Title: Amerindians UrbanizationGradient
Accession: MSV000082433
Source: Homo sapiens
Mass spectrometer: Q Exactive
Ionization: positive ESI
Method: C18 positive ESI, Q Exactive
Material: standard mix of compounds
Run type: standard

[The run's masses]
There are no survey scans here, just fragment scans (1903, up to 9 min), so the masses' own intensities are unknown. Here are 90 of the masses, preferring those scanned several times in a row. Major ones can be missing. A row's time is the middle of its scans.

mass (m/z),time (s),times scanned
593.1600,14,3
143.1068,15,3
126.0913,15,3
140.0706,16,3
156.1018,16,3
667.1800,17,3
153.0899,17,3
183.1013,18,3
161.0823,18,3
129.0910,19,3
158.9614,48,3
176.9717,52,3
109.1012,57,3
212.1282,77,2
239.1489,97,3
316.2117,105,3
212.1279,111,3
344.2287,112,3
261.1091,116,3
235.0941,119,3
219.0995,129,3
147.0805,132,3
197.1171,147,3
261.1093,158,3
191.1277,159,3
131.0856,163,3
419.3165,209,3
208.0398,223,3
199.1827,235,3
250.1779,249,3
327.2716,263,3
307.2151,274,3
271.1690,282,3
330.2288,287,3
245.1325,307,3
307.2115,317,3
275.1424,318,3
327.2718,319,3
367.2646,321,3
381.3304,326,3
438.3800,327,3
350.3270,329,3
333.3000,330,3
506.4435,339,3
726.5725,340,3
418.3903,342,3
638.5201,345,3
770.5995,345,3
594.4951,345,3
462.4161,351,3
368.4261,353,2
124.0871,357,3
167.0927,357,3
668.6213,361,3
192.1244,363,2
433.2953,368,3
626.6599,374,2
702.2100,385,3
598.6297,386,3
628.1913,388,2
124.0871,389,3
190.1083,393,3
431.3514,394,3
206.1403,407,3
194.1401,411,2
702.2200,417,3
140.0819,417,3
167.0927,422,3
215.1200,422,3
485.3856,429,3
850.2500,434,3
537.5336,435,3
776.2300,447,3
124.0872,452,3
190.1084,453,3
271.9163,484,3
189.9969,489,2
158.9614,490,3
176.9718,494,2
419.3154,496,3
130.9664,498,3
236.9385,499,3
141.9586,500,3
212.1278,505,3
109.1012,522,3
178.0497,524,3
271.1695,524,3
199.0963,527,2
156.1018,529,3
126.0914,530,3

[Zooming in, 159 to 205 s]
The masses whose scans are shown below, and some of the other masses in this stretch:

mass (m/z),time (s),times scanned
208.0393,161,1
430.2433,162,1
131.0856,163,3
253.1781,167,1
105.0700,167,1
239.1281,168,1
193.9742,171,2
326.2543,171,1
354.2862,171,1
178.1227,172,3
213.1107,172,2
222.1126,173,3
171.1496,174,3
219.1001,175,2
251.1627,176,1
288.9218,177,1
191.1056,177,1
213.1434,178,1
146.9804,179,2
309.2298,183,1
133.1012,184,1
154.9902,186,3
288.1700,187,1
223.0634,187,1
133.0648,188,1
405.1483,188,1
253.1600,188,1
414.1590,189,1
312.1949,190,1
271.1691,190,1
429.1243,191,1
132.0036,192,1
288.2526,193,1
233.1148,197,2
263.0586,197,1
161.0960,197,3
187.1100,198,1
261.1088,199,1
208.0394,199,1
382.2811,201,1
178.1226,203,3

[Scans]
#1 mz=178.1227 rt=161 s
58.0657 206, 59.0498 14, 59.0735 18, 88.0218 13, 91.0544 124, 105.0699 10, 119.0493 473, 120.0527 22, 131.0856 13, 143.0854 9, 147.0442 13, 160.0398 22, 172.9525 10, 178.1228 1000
The ion is C11H16NO+. Confidence 1.00.
Assigned peaks:
- 58.0657 = C3H8N+
- 91.0544 = C7H7+
- 119.0493 = C8H7O+
- 178.1228 = C11H16NO+ precursor
Structure candidates for C11H16NO [M]+, most likely first:
- (3-formylphenyl)methyl-trimethylazanium, C[N+](C)(C)Cc1cccc(C=O)c1: 15%
- (2-formylphenyl)methyl-trimethylazanium, C[N+](C)(C)Cc1ccccc1C=O: 15%
- trimethyl(phenacyl)azanium, C[N+](C)(C)CC(=O)c1ccccc1: 15%
- (4-formylphenyl)methyl-trimethylazanium, C[N+](C)(C)Cc1ccc(C=O)cc1: 4%
- not listed: 51%

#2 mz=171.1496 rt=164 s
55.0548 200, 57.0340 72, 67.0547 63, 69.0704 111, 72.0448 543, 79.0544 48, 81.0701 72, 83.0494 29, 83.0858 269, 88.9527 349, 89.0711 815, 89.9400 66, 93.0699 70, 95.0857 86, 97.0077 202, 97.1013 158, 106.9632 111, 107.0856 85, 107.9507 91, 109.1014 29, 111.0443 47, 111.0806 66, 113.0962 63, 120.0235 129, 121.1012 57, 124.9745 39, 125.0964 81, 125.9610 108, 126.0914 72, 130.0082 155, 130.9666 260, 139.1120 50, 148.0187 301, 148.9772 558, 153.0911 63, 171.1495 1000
The ion is C9H19N2O+. Confidence 0.96.
Assigned peaks:
- 55.0548 = C4H7+
- 57.0340 = C3H5O+
- 67.0547 = C5H7+
- 69.0704 = C5H9+
- 72.0448 = C3H6NO+
- 79.0544 = C6H7+
- 81.0701 = C6H9+
- 83.0858 = C6H11+
- 89.0711 = C3H9N2O+
- 93.0699 = C7H9+
- 95.0857 = C7H11+
- 97.1013 = C7H13+
- 107.0856 = C8H11+
- 111.0806 = C7H11O+
- 113.0962 = C7H13O+
- 125.0964 = C8H13O+
- 126.0914 = C7H12NO+
- 171.1495 = C9H19N2O+ precursor
Structure candidates for C9H18N2O [M+H]+, most likely first:
- 3-Cyclohexyl-1,1-dimethylurea, CN(C)C(=O)NC1CCCCC1: 36%
- not listed: 64%

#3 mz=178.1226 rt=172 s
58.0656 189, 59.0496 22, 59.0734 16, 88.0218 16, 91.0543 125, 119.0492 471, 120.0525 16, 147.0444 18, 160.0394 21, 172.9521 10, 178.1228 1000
The ion is C11H16NO+. May be an in-source fragment. Confidence 1.00.
Assigned peaks:
- 58.0656 = C3H8N+
- 59.0496 = C3H7O+
- 91.0543 = C7H7+
- 119.0492 = C8H7O+
- 178.1228 = C11H16NO+ precursor

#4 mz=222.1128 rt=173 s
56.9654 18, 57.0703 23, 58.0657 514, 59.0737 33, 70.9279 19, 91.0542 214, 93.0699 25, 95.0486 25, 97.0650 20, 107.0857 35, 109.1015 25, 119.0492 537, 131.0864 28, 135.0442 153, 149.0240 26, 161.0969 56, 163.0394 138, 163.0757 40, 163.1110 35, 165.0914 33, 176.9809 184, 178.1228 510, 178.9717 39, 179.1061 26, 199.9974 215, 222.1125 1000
The ion is C12H16NO3+. Confidence 1.00.
Assigned peaks:
- 57.0703 = C4H9+
- 58.0657 = C3H8N+
- 91.0542 = C7H7+
- 93.0699 = C7H9+
- 95.0486 = C6H7O+
- 107.0857 = C8H11+
- 109.1015 = C8H13+
- 119.0492 = C8H7O+
- 131.0864 = C10H11+
- 135.0442 = C8H7O2+
- 149.0240 = C8H5O3+
- 161.0969 = C11H13O+
- 163.0394 = C9H7O3+
- 163.0757 = C10H11O2+
- 163.1110 = C11H15O+
- 165.0914 = C10H13O2+
- 178.1228 = C11H16NO+
- 179.1061 = C11H15O2+
- 222.1125 = C12H16NO3+ precursor
Structure candidates for C12H16NO3 [M]+, most likely first:
- C[N+](C)(C)CC(=O)c1ccc(C(=O)O)cc1 (in silico): 10%
- C[N+](C)(C)C(C(=O)O)C(=O)c1ccccc1 (in silico): 10%
- not listed: 80%

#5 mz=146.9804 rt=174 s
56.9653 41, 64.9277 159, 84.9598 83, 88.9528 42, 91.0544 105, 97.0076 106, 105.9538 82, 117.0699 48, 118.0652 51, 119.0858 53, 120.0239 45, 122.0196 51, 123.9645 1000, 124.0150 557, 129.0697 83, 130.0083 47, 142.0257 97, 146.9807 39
Formula: undetermined. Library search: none.

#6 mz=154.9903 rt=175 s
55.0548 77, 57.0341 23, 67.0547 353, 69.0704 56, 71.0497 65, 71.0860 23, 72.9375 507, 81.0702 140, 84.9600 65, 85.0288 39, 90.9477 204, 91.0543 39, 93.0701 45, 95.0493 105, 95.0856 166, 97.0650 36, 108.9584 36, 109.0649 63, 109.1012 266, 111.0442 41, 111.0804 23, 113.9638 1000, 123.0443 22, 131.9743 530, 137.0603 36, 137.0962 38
Likely iron adduct ion: FeC4H7N2O+. Confidence 0.95.

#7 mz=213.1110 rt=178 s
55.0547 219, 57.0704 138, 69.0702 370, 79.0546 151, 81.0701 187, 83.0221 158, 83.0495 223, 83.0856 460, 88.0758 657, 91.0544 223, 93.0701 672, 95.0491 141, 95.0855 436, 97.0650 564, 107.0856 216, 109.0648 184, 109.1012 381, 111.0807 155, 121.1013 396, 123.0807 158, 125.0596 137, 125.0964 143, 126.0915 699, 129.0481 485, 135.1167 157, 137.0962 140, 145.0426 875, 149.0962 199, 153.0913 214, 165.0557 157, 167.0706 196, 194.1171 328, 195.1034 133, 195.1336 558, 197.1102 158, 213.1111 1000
Tentative composition C11H17O4+. This scan alone may not settle the call. Confidence 0.88.
Assigned peaks:
- 55.0547 = C4H7+
- 57.0704 = C4H9+
- 69.0702 = C5H9+
- 79.0546 = C6H7+
- 81.0701 = C6H9+
- 83.0495 = C5H7O+
- 83.0856 = C6H11+
- 91.0544 = C7H7+
- 93.0701 = C7H9+
- 95.0491 = C6H7O+
- 95.0855 = C7H11+
- 97.0650 = C6H9O+
- 107.0856 = C8H11+
- 109.0648 = C7H9O+
- 109.1012 = C8H13+
- 111.0807 = C7H11O+
- 121.1013 = C9H13+
- 123.0807 = C8H11O+
- 125.0596 = C7H9O2+
- 125.0964 = C8H13O+
- 135.1167 = C10H15+
- 137.0962 = C9H13O+
- 149.0962 = C10H13O+
- 153.0913 = C9H13O2+
- 165.0557 = C9H9O3+
- 167.0706 = C9H11O3+
- 213.1111 = C11H17O4+ precursor

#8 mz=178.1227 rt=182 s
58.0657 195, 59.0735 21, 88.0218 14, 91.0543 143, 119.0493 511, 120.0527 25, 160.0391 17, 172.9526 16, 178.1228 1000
The ion is C11H16NO+. May be an in-source fragment. Confidence 1.00.
Assigned peaks:
- 58.0657 = C3H8N+
- 91.0543 = C7H7+
- 119.0493 = C8H7O+
- 178.1228 = C11H16NO+ precursor

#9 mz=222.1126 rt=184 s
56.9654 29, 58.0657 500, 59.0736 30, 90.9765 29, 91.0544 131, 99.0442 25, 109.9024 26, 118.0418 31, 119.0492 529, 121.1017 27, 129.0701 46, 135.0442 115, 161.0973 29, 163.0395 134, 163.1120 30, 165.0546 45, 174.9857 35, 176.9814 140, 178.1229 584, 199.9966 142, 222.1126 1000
The ion is C12H16NO3+. Confidence 1.00.
Assigned peaks:
- 58.0657 = C3H8N+
- 91.0544 = C7H7+
- 99.0442 = C5H7O2+
- 119.0492 = C8H7O+
- 121.1017 = C9H13+
- 129.0701 = C10H9+
- 135.0442 = C8H7O2+
- 163.0395 = C9H7O3+
- 163.1120 = C11H15O+
- 165.0546 = C9H9O3+
- 178.1229 = C11H16NO+
- 222.1126 = C12H16NO3+ precursor
Structure candidates for C12H16NO3 [M]+, most likely first:
- C[N+](C)(C)CC(=O)c1ccc(C(=O)O)cc1 (in silico): 10%
- C[N+](C)(C)C(C(=O)O)C(=O)c1ccccc1 (in silico): 10%
- not listed: 80%

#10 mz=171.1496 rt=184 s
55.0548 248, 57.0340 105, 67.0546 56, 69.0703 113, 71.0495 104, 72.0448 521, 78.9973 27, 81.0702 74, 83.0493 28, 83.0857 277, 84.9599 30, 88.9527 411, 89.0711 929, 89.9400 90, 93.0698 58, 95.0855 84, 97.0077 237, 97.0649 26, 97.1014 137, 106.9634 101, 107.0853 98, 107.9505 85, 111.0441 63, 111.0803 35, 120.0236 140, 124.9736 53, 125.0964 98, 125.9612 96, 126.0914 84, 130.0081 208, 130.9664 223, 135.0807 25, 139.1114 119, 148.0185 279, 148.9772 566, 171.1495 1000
The ion is C9H19N2O+. Confidence 0.96.
Assigned peaks:
- 55.0548 = C4H7+
- 57.0340 = C3H5O+
- 67.0546 = C5H7+
- 69.0703 = C5H9+
- 71.0495 = C4H7O+
- 72.0448 = C3H6NO+
- 81.0702 = C6H9+
- 83.0857 = C6H11+
- 89.0711 = C3H9N2O+
- 93.0698 = C7H9+
- 95.0855 = C7H11+
- 97.1014 = C7H13+
- 107.0853 = C8H11+
- 125.0964 = C8H13O+
- 126.0914 = C7H12NO+
- 171.1495 = C9H19N2O+ precursor
Structure candidates for C9H18N2O [M+H]+, most likely first:
- 3-Cyclohexyl-1,1-dimethylurea, CN(C)C(=O)NC1CCCCC1: 36%
- not listed: 64%

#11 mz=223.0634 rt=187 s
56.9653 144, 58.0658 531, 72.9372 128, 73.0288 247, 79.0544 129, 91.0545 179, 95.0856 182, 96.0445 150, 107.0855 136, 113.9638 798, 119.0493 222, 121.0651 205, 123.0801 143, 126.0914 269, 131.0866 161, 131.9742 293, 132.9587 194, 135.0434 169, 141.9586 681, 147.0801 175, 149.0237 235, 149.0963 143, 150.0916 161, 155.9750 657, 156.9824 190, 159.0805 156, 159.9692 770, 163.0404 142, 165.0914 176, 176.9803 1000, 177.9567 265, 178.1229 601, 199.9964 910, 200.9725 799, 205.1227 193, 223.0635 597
Fragments with one fitting formula: 131.0866 C10H11+, 107.0855 C8H11+, 95.0856 C7H11+, 91.0545 C7H7+, 79.0544 C6H7+, 73.0288 C3H5O2+, 58.0658 C3H8N+. Often a marker: 91.0545 (benzyl or tropylium); isomers are possible. Formula: undetermined. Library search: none.

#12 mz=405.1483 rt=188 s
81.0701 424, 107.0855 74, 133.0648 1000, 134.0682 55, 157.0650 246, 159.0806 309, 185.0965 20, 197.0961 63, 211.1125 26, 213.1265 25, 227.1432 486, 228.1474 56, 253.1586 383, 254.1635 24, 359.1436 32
Level 4: C20H24N2O5S | [M+H]+.
Assigned peaks:
- 81.0701 = C6H9+
- 107.0855 = C8H11+
- 133.0648 = C9H9O+
- 157.0650 = C11H9O+
- 159.0806 = C11H11O+
- 227.1432 = C16H19O+
- 253.1586 = C18H21O+

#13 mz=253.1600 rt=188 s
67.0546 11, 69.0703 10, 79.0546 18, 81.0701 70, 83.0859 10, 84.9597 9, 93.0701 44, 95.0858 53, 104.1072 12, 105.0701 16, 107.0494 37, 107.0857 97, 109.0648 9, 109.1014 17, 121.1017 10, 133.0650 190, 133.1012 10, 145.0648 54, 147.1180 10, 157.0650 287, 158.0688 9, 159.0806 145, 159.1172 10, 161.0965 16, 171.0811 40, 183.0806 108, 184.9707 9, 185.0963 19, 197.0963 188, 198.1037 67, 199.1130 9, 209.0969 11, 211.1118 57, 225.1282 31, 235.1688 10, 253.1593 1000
The ion is C18H21O+. Confidence 1.00.
Assigned peaks:
- 79.0546 = C6H7+
- 81.0701 = C6H9+
- 93.0701 = C7H9+
- 95.0858 = C7H11+
- 105.0701 = C8H9+
- 107.0494 = C7H7O+
- 107.0857 = C8H11+
- 109.1014 = C8H13+
- 133.0650 = C9H9O+
- 145.0648 = C10H9O+
- 157.0650 = C11H9O+
- 159.0806 = C11H11O+
- 161.0965 = C11H13O+
- 171.0811 = C12H11O+
- 183.0806 = C13H11O+
- 185.0963 = C13H13O+
- 197.0963 = C14H13O+
- 198.1037 = C14H14O+•
- 211.1118 = C15H15O+
- 225.1282 = C16H17O+
- 253.1593 = C18H21O+ precursor

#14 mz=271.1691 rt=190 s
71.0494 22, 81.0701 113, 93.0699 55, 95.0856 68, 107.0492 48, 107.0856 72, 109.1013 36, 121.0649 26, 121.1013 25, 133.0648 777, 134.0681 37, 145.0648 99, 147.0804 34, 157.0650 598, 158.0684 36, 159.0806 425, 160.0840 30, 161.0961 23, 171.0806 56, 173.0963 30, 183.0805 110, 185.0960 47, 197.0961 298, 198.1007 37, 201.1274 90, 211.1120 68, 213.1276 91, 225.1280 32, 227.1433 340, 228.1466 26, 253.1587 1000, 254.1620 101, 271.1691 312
[M+H]+ of C18H22O2; probably Estrone, CC12CCC3c4ccc(O)cc4CCC3C1CCC2=O or a near isomer. Confidence 0.81.
Assigned peaks:
- 81.0701 = C6H9+
- 93.0699 = C7H9+
- 95.0856 = C7H11+
- 107.0492 = C7H7O+
- 107.0856 = C8H11+
- 133.0648 = C9H9O+
- 145.0648 = C10H9O+
- 157.0650 = C11H9O+
- 159.0806 = C11H11O+
- 171.0806 = C12H11O+
- 183.0805 = C13H11O+
- 185.0960 = C13H13O+
- 197.0961 = C14H13O+
- 201.1274 = C14H17O+
- 211.1120 = C15H15O+
- 213.1276 = C15H17O+
- 227.1433 = C16H19O+
- 253.1587 = C18H21O+
- 271.1691 = C18H23O2+ precursor
Structure candidates for C18H22O2 [M+H]+, most likely first:
- Estrone, CC12CCC3c4ccc(O)cc4CCC3C1CCC2=O: 26%
- CC12CCC(=O)C1C1CCc3cc(O)ccc3C1CC2: 5%
- CC12CCC3c4ccc(O)cc4CCC3C1CC(=O)C2: 3%
- CC12CCC3c4ccc(O)cc4CCC3C1CC1OC12: 3%
- not listed: 63%

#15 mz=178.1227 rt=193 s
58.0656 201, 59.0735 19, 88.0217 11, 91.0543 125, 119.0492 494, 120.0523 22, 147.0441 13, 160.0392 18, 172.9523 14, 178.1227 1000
The ion is C11H16NO+. Confidence 1.00.
Assigned peaks:
- 58.0656 = C3H8N+
- 91.0543 = C7H7+
- 119.0492 = C8H7O+
- 178.1227 = C11H16NO+ precursor
Structure candidates for C11H16NO [M]+, most likely first:
- (3-formylphenyl)methyl-trimethylazanium, C[N+](C)(C)Cc1cccc(C=O)c1: 15%
- (2-formylphenyl)methyl-trimethylazanium, C[N+](C)(C)Cc1ccccc1C=O: 15%
- trimethyl(phenacyl)azanium, C[N+](C)(C)CC(=O)c1ccccc1: 15%
- (4-formylphenyl)methyl-trimethylazanium, C[N+](C)(C)Cc1ccc(C=O)cc1: 4%
- not listed: 51%

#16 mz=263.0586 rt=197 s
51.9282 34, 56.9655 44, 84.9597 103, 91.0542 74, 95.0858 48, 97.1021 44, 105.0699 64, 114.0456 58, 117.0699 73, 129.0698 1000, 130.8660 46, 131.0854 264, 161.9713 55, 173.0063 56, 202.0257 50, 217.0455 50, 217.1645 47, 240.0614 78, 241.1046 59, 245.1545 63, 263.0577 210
Fragments with one fitting formula: 131.0854 C10H11+, 129.0698 C10H9+, 117.0699 C9H9+, 105.0699 C8H9+, 91.0542 C7H7+. Candidate ion formulas, none certain: C13H12ClN2O2+, score 0.47; C10H15O6S+, score 0.24. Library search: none.

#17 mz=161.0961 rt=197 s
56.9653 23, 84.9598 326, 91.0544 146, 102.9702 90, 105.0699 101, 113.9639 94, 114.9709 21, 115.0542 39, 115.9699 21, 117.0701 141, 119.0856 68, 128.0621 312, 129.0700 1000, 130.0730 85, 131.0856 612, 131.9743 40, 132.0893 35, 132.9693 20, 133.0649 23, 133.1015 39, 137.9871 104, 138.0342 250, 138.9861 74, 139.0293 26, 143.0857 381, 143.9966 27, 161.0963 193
The ion is C11H13O+. Confidence 1.00.
Assigned peaks:
- 91.0544 = C7H7+
- 105.0699 = C8H9+
- 117.0701 = C9H9+
- 119.0856 = C9H11+
- 128.0621 = C10H8+•
- 129.0700 = C10H9+
- 131.0856 = C10H11+
- 143.0857 = C11H11+
- 161.0963 = C11H13O+ precursor

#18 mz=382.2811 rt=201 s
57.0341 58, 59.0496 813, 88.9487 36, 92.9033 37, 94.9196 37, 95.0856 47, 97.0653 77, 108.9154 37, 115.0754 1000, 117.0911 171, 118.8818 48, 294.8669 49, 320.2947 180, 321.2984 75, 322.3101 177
Likely formula C18H36O7 ([M+NH4]+, ion C18H40NO7+). Confidence 0.95.
Assigned peaks:
- 57.0341 = C3H5O+
- 59.0496 = C3H7O+
- 95.0856 = C7H11+
- 97.0653 = C6H9O+
- 115.0754 = C6H11O2+
- 117.0911 = C6H13O2+

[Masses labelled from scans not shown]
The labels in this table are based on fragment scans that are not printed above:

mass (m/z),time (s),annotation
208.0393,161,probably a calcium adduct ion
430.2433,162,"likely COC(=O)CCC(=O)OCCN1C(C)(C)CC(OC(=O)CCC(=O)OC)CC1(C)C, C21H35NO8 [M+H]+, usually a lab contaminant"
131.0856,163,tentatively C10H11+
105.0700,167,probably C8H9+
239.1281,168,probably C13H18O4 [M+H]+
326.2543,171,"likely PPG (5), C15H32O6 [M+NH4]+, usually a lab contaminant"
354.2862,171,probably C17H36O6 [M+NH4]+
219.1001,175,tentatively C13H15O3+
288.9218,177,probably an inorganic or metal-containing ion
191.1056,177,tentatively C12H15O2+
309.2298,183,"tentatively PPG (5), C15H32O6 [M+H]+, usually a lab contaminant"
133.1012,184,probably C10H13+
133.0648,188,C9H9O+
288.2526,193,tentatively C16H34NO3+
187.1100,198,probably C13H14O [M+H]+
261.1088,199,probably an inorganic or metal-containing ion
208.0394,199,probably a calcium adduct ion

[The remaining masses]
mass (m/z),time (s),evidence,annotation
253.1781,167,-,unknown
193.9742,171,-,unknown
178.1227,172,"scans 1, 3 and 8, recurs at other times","C11H16NO+ (perhaps background, or a peak's tail)"
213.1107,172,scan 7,tentatively C11H17O4+
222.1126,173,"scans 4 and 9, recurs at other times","C12H16NO3+ (perhaps background, or a peak's tail)"
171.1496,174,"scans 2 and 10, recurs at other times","C9H19N2O+ (perhaps background, or a peak's tail)"
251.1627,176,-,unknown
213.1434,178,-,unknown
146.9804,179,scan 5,unknown
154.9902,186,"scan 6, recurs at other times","probably an iron adduct ion (perhaps background, or a peak's tail)"
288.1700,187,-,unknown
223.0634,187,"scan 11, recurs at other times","unknown (perhaps background, or a peak's tail)"
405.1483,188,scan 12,probably C20H24N2O5S [M+H]+
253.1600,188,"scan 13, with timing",probably [M+H-H2O]+ of the molecule that gives 271.1691 (likely Estrone or an isomer)
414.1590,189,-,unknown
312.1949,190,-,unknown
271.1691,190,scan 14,"likely Estrone or an isomer, C18H22O2 [M+H]+"
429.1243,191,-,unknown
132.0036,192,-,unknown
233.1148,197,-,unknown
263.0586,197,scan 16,unknown
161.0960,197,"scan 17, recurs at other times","C11H13O+ (perhaps background, or a peak's tail)"
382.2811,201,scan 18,probably C18H36O7 [M+NH4]+
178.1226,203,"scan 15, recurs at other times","C11H16NO+ (perhaps background, or a peak's tail)"

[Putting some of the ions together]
- At 190 s, 2 masses probably come from one molecule, likely Estrone or an isomer (C18H22O2): 271.1691 [M+H]+ and 253.1600 [M+H-H2O]+.